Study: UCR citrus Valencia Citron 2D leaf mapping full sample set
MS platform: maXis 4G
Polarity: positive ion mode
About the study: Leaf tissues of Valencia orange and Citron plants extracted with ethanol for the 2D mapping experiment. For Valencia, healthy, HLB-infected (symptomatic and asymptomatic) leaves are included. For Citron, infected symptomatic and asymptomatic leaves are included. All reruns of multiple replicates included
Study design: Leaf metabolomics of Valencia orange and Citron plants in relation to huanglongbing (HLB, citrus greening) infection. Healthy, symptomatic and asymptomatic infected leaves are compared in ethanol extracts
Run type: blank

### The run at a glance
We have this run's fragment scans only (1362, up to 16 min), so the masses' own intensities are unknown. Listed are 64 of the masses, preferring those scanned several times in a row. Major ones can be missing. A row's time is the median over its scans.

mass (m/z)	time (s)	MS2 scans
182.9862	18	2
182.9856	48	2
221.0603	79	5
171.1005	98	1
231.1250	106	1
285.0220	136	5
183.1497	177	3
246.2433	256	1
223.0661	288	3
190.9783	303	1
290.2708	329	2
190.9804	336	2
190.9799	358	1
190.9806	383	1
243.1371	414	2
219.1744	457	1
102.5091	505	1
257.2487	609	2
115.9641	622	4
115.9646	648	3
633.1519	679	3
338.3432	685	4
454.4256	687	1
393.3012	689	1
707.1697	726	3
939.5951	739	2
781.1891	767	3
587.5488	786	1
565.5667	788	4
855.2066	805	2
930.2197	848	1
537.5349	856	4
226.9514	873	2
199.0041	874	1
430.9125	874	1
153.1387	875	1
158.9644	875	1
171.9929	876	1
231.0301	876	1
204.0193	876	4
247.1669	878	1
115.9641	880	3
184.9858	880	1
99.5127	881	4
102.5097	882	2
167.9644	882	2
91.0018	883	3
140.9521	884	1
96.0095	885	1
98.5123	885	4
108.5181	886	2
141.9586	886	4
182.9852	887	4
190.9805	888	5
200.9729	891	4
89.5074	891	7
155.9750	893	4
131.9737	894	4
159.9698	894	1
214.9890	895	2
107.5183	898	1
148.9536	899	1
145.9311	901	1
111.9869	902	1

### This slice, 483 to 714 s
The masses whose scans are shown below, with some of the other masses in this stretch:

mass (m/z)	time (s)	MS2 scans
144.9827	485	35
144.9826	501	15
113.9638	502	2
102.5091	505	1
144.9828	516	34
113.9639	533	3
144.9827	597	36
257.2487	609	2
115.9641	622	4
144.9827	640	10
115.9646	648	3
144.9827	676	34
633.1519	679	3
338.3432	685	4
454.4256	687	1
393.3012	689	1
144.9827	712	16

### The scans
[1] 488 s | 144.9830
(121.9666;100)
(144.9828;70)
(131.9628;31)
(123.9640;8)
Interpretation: Best ion formula, uncertain: C5H2N2NaS+. This scan alone may not settle the call. Much of the strong signal is not assigned to this ion.

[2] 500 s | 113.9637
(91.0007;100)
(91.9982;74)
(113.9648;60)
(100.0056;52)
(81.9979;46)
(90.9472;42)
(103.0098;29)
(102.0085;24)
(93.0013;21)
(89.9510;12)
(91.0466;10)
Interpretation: Reads as inorganic or metal-containing ion. This scan alone may not settle the call. Estimated probability 0.74.

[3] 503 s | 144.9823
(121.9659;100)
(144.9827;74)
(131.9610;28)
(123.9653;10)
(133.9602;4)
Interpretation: Reads as inorganic or metal-containing ion. Estimated probability 0.80.

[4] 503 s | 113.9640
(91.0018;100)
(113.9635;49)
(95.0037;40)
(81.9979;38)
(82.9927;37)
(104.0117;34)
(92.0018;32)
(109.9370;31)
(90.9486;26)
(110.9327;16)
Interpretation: Reads as inorganic or metal-containing ion. This scan alone may not settle the call. Estimated probability 0.59.

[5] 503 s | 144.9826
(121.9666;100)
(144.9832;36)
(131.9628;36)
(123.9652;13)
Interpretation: Best ion formula, uncertain: C5H2N2NaS+. This scan alone may not settle the call. Much of the strong signal is not assigned to this ion.

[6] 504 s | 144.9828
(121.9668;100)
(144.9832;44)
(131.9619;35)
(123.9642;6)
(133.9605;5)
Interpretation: Best ion formula, uncertain: C5H2N2NaS+. This scan alone may not settle the call. Much of the strong signal is not assigned to this ion.

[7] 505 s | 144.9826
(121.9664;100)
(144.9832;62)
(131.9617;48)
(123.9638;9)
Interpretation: Best ion formula, uncertain: C5H2N2NaS+. This scan alone may not settle the call. Much of the strong signal is not assigned to this ion.

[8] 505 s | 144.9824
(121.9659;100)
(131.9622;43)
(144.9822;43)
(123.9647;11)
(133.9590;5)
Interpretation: Reads as inorganic or metal-containing ion. Estimated probability 0.80.

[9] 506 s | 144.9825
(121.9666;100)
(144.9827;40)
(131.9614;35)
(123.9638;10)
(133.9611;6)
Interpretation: Reads as inorganic or metal-containing ion. Estimated probability 0.80.

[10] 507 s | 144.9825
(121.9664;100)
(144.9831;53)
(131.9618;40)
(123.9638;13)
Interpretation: Reads as inorganic or metal-containing ion. Estimated probability 0.80.

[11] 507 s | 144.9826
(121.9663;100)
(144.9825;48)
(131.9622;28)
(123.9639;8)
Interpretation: Best ion formula, uncertain: C5H2N2NaS+. This scan alone may not settle the call. Much of the strong signal is not assigned to this ion.

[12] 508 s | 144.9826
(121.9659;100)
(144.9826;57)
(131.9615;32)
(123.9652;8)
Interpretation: Reads as inorganic or metal-containing ion. Estimated probability 0.80.

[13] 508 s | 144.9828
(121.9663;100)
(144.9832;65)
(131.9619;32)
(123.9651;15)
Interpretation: Best ion formula, uncertain: C5H2N2NaS+. This scan alone may not settle the call. Much of the strong signal is not assigned to this ion.

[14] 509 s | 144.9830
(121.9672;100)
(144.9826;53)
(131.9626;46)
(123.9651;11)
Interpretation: Best ion formula, uncertain: C5H2N2NaS+. This scan alone may not settle the call. Much of the strong signal is not assigned to this ion.

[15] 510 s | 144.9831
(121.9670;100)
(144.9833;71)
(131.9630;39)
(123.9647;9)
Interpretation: Best ion formula, uncertain: C5H2N2NaS+. This scan alone may not settle the call. Much of the strong signal is not assigned to this ion.

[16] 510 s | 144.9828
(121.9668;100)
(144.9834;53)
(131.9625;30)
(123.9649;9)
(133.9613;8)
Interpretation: Best ion formula, uncertain: C5H2N2NaS+. This scan alone may not settle the call. Much of the strong signal is not assigned to this ion.

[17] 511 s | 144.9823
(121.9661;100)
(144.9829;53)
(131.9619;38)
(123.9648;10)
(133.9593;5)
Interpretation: Reads as inorganic or metal-containing ion. Estimated probability 0.80.

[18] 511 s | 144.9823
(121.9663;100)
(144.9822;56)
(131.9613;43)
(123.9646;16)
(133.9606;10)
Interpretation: Reads as inorganic or metal-containing ion. Estimated probability 0.80.

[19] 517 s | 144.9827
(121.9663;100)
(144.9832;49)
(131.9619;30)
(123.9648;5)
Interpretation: Best ion formula, uncertain: C2H7ClO3P+. This scan alone may not settle the call. Much of the strong signal is not assigned to this ion.

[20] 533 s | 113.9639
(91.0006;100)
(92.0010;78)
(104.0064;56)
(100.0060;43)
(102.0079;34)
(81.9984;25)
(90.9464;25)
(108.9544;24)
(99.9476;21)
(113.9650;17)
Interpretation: Reads as inorganic or metal-containing ion. This scan alone may not settle the call. Estimated probability 0.73.

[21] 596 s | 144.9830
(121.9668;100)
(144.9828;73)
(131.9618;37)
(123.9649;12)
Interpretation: Best ion formula, uncertain: C5H2N2NaS+. This scan alone may not settle the call. Much of the strong signal is not assigned to this ion.

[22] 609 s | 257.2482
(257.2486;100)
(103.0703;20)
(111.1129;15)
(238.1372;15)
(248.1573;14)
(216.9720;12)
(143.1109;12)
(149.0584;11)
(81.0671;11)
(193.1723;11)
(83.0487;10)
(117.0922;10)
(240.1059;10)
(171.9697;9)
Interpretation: Composition C16H33O2+; not identified further. This scan alone may not settle the call. Much of the strong signal is not assigned to this ion.

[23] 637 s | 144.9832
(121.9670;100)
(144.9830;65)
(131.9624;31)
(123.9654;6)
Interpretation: Best ion formula, uncertain: C5H2N2NaS+. This scan alone may not settle the call. Much of the strong signal is not assigned to this ion.

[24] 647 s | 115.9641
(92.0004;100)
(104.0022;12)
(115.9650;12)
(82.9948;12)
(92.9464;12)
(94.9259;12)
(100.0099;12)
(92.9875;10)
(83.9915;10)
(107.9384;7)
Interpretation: Reads as inorganic or metal-containing ion. This scan alone may not settle the call. Estimated probability 0.60.

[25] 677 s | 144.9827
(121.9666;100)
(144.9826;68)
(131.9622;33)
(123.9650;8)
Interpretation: Best ion formula, uncertain: C5H2N2NaS+. This scan alone may not settle the call. Much of the strong signal is not assigned to this ion.

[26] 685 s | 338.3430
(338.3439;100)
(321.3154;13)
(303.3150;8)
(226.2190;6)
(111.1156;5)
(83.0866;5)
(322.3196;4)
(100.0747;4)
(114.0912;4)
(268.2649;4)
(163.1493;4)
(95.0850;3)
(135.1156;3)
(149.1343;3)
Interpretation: Likely the lipid FA 22:1 amide (C22H43NO, [M+H]+).

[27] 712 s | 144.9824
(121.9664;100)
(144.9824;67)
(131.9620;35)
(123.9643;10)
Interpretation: Reads as inorganic or metal-containing ion. Estimated probability 0.80.

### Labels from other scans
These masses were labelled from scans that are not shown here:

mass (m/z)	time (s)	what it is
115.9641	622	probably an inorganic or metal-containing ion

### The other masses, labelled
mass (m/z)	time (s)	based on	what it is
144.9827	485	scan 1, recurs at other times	tentatively C5H2N2NaS+ (the spectrum may be mixed) (perhaps background, or a peak's tail)
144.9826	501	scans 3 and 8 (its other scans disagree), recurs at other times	probably an inorganic or metal-containing ion (perhaps background, or a peak's tail)
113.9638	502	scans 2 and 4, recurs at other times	probably an inorganic or metal-containing ion (perhaps background, or a peak's tail)
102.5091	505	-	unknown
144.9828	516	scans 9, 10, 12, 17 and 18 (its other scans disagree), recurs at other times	probably an inorganic or metal-containing ion (perhaps background, or a peak's tail)
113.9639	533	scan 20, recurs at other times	probably an inorganic or metal-containing ion (perhaps background, or a peak's tail)
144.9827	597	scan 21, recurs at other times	tentatively C5H2N2NaS+ (the spectrum may be mixed) (perhaps background, or a peak's tail)
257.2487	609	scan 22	probably C16H33O2+ (the spectrum may be mixed)
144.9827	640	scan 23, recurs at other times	tentatively C5H2N2NaS+ (the spectrum may be mixed) (perhaps background, or a peak's tail)
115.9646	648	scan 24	probably an inorganic or metal-containing ion
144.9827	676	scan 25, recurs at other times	tentatively C5H2N2NaS+ (the spectrum may be mixed) (perhaps background, or a peak's tail)
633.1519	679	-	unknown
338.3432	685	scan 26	likely FA 22:1 amide, C22H43NO [M+H]+, usually a lab contaminant
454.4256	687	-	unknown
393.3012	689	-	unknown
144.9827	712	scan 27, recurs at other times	probably an inorganic or metal-containing ion (perhaps background, or a peak's tail)